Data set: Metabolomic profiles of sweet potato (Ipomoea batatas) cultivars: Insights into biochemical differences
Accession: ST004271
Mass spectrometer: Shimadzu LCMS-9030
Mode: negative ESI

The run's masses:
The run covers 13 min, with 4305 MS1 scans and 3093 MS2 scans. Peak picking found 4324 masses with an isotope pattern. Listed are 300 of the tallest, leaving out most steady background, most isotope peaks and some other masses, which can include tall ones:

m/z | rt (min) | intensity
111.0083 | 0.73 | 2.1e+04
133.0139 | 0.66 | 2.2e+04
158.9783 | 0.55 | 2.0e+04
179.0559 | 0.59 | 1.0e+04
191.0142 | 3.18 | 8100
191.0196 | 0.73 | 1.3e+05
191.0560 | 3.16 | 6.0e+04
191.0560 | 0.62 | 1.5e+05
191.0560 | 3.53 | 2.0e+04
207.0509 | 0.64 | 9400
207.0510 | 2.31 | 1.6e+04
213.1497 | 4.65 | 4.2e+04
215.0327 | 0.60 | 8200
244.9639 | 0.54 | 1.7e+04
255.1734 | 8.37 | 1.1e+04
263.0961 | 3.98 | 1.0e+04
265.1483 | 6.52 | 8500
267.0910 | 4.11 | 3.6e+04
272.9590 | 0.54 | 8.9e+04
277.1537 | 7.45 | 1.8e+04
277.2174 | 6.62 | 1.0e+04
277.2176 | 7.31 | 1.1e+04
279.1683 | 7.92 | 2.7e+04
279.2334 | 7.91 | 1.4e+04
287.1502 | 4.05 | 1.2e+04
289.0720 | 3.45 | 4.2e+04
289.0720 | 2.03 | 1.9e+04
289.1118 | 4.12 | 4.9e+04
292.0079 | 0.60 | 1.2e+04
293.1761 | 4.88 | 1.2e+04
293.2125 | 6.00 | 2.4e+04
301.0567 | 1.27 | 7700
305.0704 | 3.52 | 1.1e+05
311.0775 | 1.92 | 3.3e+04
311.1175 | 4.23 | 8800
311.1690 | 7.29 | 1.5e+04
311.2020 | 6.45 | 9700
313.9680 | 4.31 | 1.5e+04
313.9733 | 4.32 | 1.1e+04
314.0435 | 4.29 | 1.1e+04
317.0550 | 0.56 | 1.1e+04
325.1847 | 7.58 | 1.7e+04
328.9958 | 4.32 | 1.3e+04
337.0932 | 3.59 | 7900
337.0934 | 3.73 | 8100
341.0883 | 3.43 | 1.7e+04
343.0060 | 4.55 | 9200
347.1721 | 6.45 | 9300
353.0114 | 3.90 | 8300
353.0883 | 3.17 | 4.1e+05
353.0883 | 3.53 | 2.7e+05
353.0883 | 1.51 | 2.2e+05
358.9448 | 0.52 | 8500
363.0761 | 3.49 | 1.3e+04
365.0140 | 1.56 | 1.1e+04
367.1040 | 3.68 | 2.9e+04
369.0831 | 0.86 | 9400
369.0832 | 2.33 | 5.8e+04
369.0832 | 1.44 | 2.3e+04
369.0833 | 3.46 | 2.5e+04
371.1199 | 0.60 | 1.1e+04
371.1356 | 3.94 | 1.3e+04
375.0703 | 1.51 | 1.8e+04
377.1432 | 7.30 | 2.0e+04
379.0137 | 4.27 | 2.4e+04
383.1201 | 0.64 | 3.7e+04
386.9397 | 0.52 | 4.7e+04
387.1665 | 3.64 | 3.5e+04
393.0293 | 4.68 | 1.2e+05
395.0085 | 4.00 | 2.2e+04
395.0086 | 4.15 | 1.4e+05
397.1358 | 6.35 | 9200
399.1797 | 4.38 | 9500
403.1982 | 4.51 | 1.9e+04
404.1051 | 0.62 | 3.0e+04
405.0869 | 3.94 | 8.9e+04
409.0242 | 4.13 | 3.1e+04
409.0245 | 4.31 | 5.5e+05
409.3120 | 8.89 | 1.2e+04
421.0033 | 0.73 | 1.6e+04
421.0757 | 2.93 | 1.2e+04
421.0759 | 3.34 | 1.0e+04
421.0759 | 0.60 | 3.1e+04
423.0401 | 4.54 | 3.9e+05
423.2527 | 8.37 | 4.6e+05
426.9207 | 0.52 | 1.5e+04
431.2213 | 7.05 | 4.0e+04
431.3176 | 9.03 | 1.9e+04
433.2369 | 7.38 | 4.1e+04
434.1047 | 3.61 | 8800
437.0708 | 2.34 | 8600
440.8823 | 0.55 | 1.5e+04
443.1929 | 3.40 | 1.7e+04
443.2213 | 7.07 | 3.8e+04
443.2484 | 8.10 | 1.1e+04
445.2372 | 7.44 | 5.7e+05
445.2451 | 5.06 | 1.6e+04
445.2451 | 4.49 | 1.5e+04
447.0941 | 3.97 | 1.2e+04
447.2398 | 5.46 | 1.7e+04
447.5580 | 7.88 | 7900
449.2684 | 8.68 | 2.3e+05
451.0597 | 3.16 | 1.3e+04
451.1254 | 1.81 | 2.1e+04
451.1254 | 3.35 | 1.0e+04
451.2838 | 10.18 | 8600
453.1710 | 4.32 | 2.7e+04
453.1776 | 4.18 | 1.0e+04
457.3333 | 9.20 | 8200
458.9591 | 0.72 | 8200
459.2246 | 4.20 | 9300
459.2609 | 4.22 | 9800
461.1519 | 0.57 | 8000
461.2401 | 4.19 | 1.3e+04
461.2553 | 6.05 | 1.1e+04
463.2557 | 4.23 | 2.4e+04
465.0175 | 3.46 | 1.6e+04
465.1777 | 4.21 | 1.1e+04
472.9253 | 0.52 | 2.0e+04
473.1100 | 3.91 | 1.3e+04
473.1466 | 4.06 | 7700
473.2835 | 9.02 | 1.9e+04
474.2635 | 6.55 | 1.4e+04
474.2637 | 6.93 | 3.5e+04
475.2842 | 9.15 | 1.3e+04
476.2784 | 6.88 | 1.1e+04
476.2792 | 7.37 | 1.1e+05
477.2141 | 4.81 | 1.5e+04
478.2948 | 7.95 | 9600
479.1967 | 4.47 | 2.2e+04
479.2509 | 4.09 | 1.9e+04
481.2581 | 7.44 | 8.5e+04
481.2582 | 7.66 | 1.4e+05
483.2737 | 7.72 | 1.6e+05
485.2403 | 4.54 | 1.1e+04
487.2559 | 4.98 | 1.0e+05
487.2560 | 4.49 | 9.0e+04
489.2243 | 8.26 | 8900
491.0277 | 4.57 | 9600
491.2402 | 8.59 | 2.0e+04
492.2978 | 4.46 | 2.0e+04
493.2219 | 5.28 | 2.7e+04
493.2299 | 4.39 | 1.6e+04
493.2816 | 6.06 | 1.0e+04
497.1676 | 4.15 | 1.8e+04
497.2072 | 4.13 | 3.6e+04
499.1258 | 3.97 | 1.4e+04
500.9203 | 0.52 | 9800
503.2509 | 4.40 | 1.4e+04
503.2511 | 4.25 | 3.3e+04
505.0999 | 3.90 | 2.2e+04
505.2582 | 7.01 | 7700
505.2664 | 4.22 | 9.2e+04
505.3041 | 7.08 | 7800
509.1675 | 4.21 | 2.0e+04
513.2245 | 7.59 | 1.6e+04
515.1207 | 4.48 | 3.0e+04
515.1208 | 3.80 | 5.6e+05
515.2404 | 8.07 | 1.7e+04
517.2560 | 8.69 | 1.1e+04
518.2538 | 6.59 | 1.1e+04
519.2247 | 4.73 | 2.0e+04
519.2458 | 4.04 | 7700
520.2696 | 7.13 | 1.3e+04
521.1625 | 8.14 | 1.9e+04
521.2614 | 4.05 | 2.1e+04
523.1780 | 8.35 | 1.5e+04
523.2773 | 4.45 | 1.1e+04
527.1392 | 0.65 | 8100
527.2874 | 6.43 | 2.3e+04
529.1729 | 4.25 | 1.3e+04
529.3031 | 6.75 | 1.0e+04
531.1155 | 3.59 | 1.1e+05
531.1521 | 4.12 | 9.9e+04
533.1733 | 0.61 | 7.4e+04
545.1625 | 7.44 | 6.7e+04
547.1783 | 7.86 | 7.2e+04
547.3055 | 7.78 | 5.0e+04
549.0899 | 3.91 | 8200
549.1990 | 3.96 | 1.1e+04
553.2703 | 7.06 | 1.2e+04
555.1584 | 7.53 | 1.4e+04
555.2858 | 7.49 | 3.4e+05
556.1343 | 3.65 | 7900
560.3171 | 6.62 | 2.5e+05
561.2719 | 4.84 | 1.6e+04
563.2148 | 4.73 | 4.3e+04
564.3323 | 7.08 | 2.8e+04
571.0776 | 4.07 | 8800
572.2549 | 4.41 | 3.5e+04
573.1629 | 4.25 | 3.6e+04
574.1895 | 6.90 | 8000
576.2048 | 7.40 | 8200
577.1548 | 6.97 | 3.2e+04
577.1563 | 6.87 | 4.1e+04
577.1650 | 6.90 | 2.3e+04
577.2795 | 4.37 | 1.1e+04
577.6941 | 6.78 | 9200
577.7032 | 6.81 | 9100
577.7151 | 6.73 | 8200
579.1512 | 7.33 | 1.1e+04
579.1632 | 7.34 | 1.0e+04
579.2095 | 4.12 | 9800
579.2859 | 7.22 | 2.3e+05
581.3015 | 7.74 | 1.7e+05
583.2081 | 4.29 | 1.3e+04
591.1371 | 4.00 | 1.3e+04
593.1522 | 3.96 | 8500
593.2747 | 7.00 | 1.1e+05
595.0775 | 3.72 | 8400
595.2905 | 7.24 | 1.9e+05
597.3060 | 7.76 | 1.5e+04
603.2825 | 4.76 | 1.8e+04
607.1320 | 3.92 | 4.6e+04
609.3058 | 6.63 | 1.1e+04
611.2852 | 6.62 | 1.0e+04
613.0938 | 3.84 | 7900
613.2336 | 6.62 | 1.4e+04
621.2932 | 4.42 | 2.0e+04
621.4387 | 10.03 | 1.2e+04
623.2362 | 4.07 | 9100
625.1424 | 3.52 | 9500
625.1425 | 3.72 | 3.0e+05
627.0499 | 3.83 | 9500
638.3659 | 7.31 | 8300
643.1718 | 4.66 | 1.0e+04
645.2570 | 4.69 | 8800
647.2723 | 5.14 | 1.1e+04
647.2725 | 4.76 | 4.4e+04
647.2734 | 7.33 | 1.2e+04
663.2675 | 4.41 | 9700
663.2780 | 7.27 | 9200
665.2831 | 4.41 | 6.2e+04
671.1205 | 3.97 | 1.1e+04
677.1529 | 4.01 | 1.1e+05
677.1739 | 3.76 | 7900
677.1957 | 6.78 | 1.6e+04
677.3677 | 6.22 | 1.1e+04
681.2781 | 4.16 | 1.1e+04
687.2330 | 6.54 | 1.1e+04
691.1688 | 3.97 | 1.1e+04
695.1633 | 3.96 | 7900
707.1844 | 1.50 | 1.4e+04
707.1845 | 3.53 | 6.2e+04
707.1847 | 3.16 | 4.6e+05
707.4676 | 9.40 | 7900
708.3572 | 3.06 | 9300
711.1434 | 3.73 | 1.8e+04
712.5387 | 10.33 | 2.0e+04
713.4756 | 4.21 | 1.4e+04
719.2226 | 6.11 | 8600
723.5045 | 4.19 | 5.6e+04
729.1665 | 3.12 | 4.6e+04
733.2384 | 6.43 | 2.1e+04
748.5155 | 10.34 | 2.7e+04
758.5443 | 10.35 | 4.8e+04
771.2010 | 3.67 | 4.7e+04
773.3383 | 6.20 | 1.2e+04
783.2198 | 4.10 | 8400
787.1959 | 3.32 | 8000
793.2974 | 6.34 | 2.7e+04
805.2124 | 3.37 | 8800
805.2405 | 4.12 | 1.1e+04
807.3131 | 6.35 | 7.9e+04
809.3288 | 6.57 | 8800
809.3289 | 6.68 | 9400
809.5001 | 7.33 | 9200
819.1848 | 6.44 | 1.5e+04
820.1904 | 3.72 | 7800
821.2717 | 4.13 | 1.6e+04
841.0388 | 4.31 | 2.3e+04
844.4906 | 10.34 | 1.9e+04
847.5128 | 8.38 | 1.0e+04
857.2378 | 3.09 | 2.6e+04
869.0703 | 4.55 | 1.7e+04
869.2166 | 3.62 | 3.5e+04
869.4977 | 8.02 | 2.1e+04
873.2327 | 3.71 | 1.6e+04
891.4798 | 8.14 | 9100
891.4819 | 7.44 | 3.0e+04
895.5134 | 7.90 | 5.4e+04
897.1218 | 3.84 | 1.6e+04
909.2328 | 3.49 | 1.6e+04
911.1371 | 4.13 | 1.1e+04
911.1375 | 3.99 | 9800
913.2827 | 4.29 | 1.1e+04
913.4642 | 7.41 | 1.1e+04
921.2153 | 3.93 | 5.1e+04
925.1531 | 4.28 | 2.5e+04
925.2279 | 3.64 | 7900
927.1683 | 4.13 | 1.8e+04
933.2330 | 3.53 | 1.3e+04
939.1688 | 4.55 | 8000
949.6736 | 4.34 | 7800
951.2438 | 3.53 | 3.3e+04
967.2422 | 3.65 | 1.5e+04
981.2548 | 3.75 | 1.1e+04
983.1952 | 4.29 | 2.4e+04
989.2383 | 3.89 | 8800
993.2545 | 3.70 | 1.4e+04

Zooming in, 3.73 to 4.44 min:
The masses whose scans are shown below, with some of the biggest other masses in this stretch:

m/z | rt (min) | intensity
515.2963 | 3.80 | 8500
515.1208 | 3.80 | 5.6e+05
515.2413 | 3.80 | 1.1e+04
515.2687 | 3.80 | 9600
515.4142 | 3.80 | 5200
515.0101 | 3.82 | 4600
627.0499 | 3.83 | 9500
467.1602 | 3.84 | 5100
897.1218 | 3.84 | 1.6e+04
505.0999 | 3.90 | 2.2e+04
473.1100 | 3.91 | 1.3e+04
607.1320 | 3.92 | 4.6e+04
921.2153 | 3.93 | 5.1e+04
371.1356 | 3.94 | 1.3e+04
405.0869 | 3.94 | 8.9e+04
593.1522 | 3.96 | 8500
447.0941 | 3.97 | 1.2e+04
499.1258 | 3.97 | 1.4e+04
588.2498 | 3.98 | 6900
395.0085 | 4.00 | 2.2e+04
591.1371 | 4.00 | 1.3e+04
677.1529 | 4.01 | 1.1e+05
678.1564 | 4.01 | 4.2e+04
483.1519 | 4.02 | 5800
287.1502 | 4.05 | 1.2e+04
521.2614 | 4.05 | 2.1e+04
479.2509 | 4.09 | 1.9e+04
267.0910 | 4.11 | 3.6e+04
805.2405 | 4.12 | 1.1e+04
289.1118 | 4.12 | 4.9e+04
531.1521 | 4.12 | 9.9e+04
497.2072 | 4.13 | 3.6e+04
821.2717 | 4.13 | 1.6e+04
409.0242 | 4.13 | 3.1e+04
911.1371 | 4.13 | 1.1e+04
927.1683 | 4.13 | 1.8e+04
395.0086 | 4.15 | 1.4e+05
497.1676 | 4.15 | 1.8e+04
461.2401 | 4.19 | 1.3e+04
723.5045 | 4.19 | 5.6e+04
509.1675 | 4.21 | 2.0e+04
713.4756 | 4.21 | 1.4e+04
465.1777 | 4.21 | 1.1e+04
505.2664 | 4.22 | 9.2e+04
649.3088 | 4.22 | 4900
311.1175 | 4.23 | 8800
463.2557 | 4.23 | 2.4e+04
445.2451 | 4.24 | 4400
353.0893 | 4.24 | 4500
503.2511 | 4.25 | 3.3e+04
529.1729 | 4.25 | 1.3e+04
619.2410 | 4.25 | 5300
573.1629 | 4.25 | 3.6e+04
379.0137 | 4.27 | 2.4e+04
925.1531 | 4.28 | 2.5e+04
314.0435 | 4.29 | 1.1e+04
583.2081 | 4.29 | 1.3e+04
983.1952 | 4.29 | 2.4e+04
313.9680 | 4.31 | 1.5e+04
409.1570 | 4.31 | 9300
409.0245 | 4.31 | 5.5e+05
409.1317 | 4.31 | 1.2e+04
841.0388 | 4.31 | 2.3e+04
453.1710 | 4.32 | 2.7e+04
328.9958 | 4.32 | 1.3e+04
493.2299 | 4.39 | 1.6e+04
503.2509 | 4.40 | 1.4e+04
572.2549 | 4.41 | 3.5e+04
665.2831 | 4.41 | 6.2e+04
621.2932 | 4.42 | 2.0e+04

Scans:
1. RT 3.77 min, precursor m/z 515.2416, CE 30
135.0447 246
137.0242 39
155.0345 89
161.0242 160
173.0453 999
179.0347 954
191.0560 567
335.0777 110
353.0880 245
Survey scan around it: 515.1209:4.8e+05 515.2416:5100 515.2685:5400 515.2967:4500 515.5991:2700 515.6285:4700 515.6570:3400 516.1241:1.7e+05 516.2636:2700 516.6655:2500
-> Tentative formulas, best first: C27H35N2O8-, score 0.33. By mass alone: 173.0453 C7H9O5-. The spectrum may be mixed.

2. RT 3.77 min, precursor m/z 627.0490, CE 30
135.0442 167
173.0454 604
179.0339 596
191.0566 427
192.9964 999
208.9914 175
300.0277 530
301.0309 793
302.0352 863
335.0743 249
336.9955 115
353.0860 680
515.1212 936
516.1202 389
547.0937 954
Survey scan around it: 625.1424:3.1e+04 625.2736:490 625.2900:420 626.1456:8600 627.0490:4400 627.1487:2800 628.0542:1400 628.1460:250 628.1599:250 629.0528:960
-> C25H23O15S2-; most likely C25H24O15S2 as [M-H]-. No structure assigned.

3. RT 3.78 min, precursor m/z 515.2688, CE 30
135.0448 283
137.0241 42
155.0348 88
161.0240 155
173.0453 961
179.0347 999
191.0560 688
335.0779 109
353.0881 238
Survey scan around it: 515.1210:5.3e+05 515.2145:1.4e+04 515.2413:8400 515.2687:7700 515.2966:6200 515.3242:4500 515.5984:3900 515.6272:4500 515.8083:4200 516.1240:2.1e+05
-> Tentative formulas, best first: C26H43O8S-, score 0.41. By mass alone: 173.0453 C7H9O5-, 155.0348 C7H7O4-. The spectrum may be mixed.

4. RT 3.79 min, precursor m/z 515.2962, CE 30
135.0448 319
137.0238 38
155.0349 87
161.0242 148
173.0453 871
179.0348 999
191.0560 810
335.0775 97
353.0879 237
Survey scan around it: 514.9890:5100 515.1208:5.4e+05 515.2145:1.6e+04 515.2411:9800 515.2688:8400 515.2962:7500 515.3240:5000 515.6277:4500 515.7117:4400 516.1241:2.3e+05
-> By mass alone: 173.0453 C7H9O5-, 155.0349 C7H7O4-. The spectrum may be mixed.

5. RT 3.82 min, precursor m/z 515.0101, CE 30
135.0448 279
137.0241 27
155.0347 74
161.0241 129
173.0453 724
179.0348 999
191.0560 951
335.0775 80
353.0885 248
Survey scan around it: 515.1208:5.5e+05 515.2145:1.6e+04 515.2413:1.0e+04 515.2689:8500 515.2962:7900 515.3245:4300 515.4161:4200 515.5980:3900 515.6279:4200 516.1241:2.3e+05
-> By mass alone: 173.0453 C7H9O5-, 155.0347 C7H7O4-. The spectrum may be mixed.

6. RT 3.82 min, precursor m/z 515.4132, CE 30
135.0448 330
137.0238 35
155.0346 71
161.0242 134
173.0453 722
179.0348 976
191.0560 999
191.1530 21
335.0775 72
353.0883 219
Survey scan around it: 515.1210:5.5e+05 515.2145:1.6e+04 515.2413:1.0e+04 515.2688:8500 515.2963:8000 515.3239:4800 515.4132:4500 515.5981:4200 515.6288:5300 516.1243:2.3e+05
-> Likely multiply charged ion. Another ion of the same compound would help confirm this. Estimated probability 0.90. The spectrum may be mixed.

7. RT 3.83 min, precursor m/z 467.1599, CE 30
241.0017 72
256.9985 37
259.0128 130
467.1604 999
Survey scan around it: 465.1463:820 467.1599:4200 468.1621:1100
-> Ion formula probably C19H31O11S-. Estimated probability 0.86.
Annotated peaks: 241.0017 = C6H9O8S-; 259.0128 = C6H11O9S-; 467.1604 = C19H31O11S- (precursor)

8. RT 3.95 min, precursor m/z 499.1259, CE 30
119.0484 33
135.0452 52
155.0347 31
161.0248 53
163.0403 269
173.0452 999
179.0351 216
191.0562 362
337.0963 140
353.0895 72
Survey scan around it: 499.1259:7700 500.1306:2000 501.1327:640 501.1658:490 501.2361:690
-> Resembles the [M-H]- spectrum of 3,4-di-O-caffeoylquinic acid (O=C(C=Cc1ccc(O)c(O)c1)OC1CC(O)(C(=O)O)CC(O)C1OC(=O)C=Cc1ccc(O)c(O)c1, m/z 515.1195); the precursor differs by -O. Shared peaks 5, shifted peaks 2. Formula C25H24O11, [M-H]-. The scaffold is a hypothesis.
Annotated peaks: 135.0452 = C8H7O2-; 155.0347 = C7H7O4-; 161.0248 = C9H5O3-; 163.0403 = C9H7O3-; 173.0452 = C7H9O5-; 179.0351 = C9H7O4-; 191.0562 = C7H11O6-

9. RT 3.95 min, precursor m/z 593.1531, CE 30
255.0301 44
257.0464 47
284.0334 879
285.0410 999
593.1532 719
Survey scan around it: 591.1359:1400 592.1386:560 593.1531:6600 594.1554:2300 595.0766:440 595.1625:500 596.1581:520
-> Composition C27H29O15-; not identified further. Estimated probability 0.98. Likely class: Flavonoids.
Annotated peaks: 285.0410 = C15H9O6-; 593.1532 = C27H29O15- (precursor)

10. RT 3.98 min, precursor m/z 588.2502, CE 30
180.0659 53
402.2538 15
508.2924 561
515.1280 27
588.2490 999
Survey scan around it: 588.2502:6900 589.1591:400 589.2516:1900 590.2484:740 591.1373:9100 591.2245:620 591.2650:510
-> Tentative formulas, best first: C27H44NO9P2-, score 0.65. Top candidate: [M-H]- of C27H45NO9P2.

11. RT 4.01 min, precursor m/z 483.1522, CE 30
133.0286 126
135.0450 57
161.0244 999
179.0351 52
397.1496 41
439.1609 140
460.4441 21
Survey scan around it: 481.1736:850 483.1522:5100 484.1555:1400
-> C22H27O12-; most likely C22H28O12 as [M-H]-. No structure assigned. Estimated probability 0.98. Likely class: Cinnamic acids and derivatives.
Annotated peaks: 133.0286 = C8H5O2-; 135.0450 = C8H7O2-; 161.0244 = C9H5O3-; 179.0351 = C9H7O4-; 397.1496 = C19H25O9- loss of C3H2O3; 439.1609 = C21H27O10- loss of CO2

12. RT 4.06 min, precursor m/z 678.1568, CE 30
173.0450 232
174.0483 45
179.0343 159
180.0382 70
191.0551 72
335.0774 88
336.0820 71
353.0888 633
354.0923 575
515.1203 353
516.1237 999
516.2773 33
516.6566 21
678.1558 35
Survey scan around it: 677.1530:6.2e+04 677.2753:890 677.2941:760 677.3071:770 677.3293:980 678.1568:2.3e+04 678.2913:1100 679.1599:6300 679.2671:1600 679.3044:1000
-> Composition C34H29O15-; not identified further. What was isolated is the M+1 isotope of that ion.

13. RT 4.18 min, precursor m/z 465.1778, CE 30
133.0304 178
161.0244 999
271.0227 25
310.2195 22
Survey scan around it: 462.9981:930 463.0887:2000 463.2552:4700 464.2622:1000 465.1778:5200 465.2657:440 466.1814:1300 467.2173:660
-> Composition C23H29O10-; not identified further. Estimated probability 0.94.
Annotated peaks: 161.0244 = C9H5O3-

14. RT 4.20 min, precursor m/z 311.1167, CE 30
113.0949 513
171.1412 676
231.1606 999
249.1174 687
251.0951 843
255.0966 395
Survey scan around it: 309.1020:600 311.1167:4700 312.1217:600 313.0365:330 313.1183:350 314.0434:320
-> Ion formula probably C12H23O7S-. This scan alone may not settle the call.

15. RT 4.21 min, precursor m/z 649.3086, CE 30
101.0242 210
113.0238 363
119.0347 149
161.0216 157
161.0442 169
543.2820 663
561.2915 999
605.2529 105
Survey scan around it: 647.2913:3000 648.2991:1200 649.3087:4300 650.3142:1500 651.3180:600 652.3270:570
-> Composition C30H49O15-; not identified further. Estimated probability 0.93.
Annotated peaks: 101.0242 = C4H5O3-; 113.0238 = C5H5O3-; 119.0347 = C4H7O4-; 543.2820 = C27H43O11- loss of C3H6O4; 561.2915 = C27H45O12- loss of C3H4O3

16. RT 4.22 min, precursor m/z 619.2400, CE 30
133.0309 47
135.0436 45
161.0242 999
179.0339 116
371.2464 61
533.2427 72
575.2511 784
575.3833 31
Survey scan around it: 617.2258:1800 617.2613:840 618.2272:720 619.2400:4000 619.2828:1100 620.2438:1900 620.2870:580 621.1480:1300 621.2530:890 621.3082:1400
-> Ion formula probably C31H39O13-. Estimated probability 0.60.
Annotated peaks: 161.0242 = C9H5O3-; 179.0339 = C9H7O4-; 575.2511 = C30H39O11- loss of CO2

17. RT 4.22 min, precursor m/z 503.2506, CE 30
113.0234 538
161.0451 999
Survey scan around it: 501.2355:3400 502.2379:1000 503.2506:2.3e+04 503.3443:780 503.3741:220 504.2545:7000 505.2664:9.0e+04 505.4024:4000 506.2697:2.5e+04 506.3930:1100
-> Ion formula probably C24H39O11-. This scan alone may not settle the call. Estimated probability 0.87.
Annotated peaks: 113.0234 = C5H5O3-; 161.0451 = C6H9O5-

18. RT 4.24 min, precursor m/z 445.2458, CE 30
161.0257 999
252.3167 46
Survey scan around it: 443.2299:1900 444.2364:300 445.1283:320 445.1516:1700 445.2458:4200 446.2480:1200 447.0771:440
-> Ion formula probably C22H37O9-. Another ion of the same compound would help confirm this.

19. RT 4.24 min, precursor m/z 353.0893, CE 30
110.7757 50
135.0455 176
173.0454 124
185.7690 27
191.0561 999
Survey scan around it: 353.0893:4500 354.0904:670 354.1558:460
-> Composition C16H17O9-; not identified further. May be an in-source fragment. Estimated probability 1.00.
Annotated peaks: 135.0455 = C8H7O2-; 173.0454 = C7H9O5- loss of C9H8O4; 191.0561 = C7H11O6- loss of C9H6O3

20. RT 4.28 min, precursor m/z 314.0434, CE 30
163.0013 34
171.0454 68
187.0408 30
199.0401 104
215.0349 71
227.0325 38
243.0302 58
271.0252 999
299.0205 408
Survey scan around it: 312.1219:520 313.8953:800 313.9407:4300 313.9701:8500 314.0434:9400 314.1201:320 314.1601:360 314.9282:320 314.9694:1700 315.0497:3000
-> Tentative formulas, best first: C12H13NO7P-, score 0.85. Top candidate: [M-H]- of C12H14NO7P. Assuming C12H13NO7P-: fragments: 215.0349 C12H7O4-, 171.0454 C11H7O2-. The spectrum may be mixed.

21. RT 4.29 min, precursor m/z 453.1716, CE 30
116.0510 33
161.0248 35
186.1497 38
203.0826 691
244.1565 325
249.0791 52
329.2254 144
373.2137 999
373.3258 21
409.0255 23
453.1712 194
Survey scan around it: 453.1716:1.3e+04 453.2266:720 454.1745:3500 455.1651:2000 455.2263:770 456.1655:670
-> C21H29N2O7S-; most likely C21H30N2O7S as [M-H]-. No structure assigned. Estimated probability 0.84.
Annotated peaks: 203.0826 = C11H11N2O2-; 373.2137 = C21H29N2O4- loss of SO3; 453.1712 = C21H29N2O7S- (precursor)
Possible structures for C21H30N2O7S [M-H]- (probability): O=C(CCCCCCCCCOS(=O)(=O)O)NC(Cc1c[nH]c2ccccc12)C(=O)O (in silico) (13%); CC(CCCCCCCC(=O)NC(Cc1c[nH]c2ccccc12)C(=O)O)OS(=O)(=O)O (in silico) (5%); other (82%)

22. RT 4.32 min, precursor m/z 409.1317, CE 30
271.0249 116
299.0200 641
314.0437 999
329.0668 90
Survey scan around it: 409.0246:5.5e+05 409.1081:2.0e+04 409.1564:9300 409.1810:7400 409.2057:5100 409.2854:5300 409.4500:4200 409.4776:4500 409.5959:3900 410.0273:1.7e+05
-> Tentative formulas, best first: C24H17N4O3-, score 0.60. Top candidate: [M-H]- of C24H18N4O3. The spectrum may be mixed.

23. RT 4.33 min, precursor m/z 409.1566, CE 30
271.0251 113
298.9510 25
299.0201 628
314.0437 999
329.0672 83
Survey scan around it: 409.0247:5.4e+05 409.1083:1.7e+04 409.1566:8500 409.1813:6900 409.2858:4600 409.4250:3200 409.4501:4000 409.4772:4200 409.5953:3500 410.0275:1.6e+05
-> Likely multiply charged ion. Another ion of the same compound would help confirm this. Estimated probability 0.90. The spectrum may be mixed.

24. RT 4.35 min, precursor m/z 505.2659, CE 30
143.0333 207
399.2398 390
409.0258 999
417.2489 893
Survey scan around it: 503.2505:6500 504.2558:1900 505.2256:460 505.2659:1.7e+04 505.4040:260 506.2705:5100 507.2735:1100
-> Ion formula probably C24H41O11-. This scan alone may not settle the call. Estimated probability 0.83.
Annotated peaks: 399.2398 = C21H35O7- loss of C3H6O4; 417.2489 = C21H37O8- loss of C3H4O3

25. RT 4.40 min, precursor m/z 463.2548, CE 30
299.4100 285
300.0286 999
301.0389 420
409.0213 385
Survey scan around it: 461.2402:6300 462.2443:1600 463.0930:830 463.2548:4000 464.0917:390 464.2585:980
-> Ion formula probably C22H39O10-. This scan alone may not settle the call. Some main peaks are unassigned, so the spectrum may be mixed.

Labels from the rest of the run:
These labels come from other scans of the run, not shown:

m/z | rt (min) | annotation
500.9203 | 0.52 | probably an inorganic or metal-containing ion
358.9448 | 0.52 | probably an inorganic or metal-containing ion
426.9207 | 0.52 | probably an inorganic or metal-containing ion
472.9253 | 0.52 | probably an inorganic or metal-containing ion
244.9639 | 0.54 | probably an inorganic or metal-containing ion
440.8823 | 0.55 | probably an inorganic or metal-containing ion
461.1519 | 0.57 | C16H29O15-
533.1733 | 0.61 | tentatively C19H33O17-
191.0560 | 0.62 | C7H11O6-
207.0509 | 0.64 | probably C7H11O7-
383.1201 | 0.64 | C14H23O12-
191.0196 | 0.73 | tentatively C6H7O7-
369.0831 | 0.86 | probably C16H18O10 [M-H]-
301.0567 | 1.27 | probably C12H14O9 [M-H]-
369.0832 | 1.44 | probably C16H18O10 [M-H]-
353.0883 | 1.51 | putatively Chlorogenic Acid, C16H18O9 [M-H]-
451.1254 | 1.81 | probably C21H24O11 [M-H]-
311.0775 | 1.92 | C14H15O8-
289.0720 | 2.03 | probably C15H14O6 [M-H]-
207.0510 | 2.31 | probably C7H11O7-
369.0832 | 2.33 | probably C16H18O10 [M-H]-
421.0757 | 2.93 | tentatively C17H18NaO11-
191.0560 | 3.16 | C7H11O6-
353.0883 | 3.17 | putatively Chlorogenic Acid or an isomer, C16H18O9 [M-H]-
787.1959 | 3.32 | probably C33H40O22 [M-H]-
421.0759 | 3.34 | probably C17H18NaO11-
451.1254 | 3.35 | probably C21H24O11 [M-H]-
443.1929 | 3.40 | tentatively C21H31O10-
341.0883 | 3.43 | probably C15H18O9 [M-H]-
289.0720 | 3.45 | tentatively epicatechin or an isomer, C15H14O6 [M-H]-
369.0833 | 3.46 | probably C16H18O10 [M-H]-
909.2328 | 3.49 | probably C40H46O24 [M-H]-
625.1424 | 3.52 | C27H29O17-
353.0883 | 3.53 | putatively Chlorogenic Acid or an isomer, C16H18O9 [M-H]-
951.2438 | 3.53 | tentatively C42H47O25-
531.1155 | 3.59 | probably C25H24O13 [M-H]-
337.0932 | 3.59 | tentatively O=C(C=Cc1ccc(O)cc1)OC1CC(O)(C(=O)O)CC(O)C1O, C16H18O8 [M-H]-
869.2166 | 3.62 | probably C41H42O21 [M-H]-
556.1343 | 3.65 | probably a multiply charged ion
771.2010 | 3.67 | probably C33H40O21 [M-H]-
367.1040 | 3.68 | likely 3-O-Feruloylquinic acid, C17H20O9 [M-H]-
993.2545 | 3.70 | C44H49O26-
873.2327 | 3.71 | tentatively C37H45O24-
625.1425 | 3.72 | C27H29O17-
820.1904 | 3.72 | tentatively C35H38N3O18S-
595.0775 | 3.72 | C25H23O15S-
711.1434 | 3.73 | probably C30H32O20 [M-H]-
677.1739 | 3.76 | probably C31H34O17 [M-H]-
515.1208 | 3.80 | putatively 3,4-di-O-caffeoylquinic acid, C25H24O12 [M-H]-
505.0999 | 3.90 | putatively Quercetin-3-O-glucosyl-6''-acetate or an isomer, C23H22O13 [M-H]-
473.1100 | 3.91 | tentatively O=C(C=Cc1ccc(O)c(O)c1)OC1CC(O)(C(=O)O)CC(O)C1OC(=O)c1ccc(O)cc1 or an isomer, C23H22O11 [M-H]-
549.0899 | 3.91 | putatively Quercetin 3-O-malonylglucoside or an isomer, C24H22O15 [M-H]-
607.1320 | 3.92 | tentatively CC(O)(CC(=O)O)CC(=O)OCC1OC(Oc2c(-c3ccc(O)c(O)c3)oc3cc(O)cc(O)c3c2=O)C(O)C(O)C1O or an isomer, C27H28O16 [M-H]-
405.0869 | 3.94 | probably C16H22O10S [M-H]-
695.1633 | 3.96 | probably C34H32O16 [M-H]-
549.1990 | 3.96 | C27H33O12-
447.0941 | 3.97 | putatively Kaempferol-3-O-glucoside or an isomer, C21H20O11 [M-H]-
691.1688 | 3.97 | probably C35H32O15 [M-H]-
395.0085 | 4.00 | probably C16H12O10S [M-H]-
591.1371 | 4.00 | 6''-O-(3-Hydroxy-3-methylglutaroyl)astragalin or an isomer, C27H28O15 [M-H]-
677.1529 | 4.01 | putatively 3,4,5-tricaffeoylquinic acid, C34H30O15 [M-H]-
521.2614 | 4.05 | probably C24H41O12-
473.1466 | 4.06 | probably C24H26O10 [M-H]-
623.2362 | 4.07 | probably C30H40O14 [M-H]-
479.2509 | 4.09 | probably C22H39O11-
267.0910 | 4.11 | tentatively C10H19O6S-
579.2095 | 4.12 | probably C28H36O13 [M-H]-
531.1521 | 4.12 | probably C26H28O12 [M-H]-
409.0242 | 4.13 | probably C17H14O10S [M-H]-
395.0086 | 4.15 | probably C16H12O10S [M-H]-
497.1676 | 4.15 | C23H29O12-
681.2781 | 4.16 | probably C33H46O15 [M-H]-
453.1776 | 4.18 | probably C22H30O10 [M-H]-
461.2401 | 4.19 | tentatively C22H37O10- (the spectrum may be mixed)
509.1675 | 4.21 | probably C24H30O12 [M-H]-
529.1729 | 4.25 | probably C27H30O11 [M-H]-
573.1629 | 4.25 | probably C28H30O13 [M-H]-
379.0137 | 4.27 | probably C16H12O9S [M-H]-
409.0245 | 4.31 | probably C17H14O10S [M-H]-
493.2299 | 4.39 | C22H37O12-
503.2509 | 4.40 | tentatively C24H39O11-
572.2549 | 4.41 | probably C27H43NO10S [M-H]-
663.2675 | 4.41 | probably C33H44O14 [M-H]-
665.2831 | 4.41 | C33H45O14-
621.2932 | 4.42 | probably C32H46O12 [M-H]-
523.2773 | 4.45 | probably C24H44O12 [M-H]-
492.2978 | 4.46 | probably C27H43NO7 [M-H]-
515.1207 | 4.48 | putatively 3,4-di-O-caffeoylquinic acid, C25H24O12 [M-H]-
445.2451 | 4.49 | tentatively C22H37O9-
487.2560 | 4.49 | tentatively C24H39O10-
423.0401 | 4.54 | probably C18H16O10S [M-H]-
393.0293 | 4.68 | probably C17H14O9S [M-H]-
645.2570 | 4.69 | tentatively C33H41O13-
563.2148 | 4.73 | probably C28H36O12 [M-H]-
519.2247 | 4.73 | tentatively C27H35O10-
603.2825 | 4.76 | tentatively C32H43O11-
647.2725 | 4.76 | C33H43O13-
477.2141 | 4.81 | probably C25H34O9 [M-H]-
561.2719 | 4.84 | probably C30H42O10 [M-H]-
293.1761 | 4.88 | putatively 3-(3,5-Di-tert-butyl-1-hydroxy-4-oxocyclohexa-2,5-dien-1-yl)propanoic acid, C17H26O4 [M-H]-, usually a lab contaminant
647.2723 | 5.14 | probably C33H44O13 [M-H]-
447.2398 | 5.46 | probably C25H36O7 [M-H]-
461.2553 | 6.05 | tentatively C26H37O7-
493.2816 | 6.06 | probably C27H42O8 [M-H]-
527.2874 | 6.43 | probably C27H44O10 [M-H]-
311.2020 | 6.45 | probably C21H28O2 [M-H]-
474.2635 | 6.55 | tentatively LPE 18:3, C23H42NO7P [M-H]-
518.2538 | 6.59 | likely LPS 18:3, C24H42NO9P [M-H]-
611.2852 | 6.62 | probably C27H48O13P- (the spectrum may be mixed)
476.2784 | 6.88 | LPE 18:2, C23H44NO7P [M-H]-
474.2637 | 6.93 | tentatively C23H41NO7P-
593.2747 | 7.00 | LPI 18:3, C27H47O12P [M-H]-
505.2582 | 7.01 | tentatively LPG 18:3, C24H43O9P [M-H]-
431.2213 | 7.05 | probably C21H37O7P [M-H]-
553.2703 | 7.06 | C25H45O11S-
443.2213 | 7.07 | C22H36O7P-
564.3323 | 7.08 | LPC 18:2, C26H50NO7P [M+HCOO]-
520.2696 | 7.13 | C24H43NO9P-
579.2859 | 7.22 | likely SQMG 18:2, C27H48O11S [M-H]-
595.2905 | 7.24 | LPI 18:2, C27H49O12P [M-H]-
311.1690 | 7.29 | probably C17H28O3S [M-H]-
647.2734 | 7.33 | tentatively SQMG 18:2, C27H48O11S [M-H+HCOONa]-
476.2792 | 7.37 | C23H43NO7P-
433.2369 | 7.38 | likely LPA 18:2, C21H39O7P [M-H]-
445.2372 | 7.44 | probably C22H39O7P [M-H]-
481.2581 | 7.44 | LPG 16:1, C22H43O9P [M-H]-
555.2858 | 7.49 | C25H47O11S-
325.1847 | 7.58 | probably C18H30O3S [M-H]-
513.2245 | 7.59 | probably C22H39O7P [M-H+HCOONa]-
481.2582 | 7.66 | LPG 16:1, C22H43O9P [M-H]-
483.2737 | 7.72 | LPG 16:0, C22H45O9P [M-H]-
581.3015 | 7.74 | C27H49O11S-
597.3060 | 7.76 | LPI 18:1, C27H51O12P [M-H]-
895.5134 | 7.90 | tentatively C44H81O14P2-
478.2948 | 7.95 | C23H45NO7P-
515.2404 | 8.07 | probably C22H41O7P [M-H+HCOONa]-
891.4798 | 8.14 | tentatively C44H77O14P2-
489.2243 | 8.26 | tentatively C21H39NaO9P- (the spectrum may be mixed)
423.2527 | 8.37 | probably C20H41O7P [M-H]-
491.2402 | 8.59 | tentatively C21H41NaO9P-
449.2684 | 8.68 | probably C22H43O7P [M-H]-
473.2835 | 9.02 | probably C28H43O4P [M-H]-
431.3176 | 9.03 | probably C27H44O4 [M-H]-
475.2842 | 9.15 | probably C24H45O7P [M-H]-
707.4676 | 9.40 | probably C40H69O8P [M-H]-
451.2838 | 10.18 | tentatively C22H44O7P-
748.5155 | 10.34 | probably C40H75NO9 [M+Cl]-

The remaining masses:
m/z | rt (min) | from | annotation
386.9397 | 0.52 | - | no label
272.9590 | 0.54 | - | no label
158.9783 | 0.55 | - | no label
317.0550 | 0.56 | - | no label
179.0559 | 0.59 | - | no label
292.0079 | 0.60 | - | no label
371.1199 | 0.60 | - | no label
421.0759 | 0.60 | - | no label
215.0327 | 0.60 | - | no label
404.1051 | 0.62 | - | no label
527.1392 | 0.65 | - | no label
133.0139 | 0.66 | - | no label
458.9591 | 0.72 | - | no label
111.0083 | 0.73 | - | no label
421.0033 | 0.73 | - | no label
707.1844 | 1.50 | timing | probably [2M-H]- of the molecule that gives 353.0883 (putatively Chlorogenic Acid)
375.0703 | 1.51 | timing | probably [M+Na-2H]- of the molecule that gives 353.0883 (putatively Chlorogenic Acid)
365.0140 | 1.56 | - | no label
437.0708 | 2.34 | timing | probably [M-H+HCOONa]- of the molecule that gives 369.0832 (C16H18O10)
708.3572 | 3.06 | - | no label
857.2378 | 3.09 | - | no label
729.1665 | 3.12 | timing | probably [2M+Na-2H]- of the molecule that gives 353.0883 (putatively Chlorogenic Acid or an isomer)
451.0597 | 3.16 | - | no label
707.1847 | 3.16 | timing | probably [2M-H]- of the molecule that gives 353.0883 (putatively Chlorogenic Acid or an isomer)
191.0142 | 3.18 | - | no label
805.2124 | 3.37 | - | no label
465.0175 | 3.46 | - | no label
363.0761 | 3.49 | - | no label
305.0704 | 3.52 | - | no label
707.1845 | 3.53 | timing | probably [2M-H]- of the molecule that gives 353.0883 (putatively Chlorogenic Acid or an isomer)
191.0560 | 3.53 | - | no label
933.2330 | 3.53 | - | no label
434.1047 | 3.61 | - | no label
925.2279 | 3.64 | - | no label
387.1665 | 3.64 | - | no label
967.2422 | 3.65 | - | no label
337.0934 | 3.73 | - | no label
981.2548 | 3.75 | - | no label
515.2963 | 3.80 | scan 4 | no label
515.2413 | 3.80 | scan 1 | no label
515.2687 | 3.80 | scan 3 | no label
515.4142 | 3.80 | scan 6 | probably a multiply charged ion
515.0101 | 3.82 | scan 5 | no label
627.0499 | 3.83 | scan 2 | probably C25H24O15S2 [M-H]-
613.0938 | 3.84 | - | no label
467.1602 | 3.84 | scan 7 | tentatively C19H31O11S-
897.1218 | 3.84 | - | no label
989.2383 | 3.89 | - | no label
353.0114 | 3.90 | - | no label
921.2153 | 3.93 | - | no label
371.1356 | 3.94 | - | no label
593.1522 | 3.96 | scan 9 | C27H29O15-
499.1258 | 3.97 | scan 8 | probably C25H24O11 [M-H]-
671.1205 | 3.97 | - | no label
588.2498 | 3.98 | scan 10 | no label
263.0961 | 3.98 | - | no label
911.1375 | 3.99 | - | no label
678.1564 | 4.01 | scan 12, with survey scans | probably an isotope peak of 677.1529
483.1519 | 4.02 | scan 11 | probably C22H28O12 [M-H]-
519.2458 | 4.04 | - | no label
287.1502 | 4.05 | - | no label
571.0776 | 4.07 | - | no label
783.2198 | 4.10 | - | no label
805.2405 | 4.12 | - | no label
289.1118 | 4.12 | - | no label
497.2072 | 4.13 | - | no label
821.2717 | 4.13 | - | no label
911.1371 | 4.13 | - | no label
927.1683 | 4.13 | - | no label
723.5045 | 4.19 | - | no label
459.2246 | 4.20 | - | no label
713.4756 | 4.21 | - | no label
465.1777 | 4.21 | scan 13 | C23H29O10-
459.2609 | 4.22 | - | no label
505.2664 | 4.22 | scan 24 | tentatively C24H41O11-
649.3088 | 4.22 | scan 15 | C30H49O15-
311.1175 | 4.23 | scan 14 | tentatively C12H23O7S-
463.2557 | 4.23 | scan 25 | tentatively C22H39O10- (the spectrum may be mixed)
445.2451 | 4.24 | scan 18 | tentatively C22H37O9-
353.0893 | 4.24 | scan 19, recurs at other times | C16H17O9- (perhaps background, or a peak's tail)
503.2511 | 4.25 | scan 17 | tentatively C24H39O11-
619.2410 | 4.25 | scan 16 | tentatively C31H39O13-
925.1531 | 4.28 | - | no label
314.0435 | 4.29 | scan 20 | no label
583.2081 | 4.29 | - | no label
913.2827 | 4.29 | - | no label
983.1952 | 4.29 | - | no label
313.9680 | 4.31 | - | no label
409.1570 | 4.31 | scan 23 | probably a multiply charged ion
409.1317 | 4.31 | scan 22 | no label
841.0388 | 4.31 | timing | probably [2M+Na-2H]- of the molecule that gives 409.0245 (C17H14O10S)
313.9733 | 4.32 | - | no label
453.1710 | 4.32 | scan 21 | probably C21H30N2O7S [M-H]-
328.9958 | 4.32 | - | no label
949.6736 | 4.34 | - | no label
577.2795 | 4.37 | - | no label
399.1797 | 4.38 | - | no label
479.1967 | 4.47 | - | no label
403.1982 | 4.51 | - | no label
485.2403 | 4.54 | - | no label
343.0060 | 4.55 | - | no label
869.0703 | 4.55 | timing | probably [2M+Na-2H]- of the molecule that gives 423.0401 (C18H16O10S)
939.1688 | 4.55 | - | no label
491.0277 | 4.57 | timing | probably [M-H+HCOONa]- of the molecule that gives 423.0401 (C18H16O10S)
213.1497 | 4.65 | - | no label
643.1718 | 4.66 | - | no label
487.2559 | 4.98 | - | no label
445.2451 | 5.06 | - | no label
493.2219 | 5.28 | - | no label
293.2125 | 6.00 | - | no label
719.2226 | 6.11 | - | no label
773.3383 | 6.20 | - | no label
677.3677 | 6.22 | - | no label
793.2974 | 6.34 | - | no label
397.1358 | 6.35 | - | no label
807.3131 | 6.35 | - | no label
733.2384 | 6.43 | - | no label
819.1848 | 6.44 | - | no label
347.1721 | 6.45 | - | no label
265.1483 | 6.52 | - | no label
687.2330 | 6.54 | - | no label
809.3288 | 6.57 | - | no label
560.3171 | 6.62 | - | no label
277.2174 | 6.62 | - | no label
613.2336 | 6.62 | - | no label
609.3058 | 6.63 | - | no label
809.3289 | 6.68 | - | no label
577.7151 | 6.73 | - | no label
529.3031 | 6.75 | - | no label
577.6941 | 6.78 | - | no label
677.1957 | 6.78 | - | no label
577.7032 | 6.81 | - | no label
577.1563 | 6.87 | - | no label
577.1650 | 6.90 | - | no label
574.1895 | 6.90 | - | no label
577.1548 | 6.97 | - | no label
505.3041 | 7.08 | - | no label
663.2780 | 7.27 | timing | probably [M-H+HCOONa]- of the molecule that gives 595.2905 (LPI 18:2)
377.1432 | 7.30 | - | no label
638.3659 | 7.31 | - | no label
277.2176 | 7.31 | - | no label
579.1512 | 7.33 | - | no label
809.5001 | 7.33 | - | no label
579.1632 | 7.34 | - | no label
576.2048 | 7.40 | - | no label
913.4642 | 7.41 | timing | probably [2M+Na-2H]- of the molecule that gives 445.2372 (C22H39O7P)
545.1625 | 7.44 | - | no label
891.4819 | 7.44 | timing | probably [2M-H]- of the molecule that gives 445.2372 (C22H39O7P)
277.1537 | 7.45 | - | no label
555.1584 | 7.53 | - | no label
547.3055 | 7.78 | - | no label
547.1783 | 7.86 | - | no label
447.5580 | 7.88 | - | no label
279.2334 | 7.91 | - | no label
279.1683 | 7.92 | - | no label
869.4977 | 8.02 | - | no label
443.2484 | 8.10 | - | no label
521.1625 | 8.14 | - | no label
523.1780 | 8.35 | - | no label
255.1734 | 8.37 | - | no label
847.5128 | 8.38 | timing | probably [2M-H]- of the molecule that gives 423.2527 (C20H41O7P)
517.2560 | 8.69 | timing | probably [M-H+HCOONa]- of the molecule that gives 449.2684 (C22H43O7P)
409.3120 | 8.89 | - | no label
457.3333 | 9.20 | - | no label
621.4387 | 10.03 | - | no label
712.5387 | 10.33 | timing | probably [M-H]- of the molecule that gives 748.5155 (C40H75NO9)
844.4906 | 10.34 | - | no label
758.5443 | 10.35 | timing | probably [M+HCOO]- of the molecule that gives 748.5155 (C40H75NO9)

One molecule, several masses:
- At 1.51 min, 3 masses probably come from one molecule, putatively Chlorogenic Acid (C16H18O9): 353.0883 [M-H]-, 375.0703 [M+Na-2H]- and 707.1844 [2M-H]-.
- At 2.33 min, 2 masses probably come from one molecule, C16H18O10: 369.0832 [M-H]- and 437.0708 [M-H+HCOONa]-.
- At 3.17 min, 3 masses probably come from one molecule, putatively Chlorogenic Acid or an isomer (C16H18O9): 353.0883 [M-H]-, 707.1847 [2M-H]- and 729.1665 [2M+Na-2H]-.
- At 3.53 min, 2 masses probably come from one molecule, putatively Chlorogenic Acid or an isomer (C16H18O9): 353.0883 [M-H]- and 707.1845 [2M-H]-.
- At 4.31 min, 2 masses probably come from one molecule, C17H14O10S: 409.0245 [M-H]- and 841.0388 [2M+Na-2H]-.
- At 4.54 min, 3 masses probably come from one molecule, C18H16O10S: 423.0401 [M-H]-, 491.0277 [M-H+HCOONa]- and 869.0703 [2M+Na-2H]-.
- At 7.24 min, 2 masses probably come from one molecule, LPI 18:2 (C27H49O12P): 595.2905 [M-H]- and 663.2780 [M-H+HCOONa]-.
- At 7.44 min, 3 masses probably come from one molecule, C22H39O7P: 445.2372 [M-H]-, 891.4819 [2M-H]- and 913.4642 [2M+Na-2H]-.
- At 8.37 min, 2 masses probably come from one molecule, C20H41O7P: 423.2527 [M-H]- and 847.5128 [2M-H]-.
- At 8.68 min, 2 masses probably come from one molecule, C22H43O7P: 449.2684 [M-H]- and 517.2560 [M-H+HCOONa]-.
- At 10.34 min, 3 masses probably come from one molecule, C40H75NO9: 748.5155 [M+Cl]-, 712.5387 [M-H]- and 758.5443 [M+HCOO]-.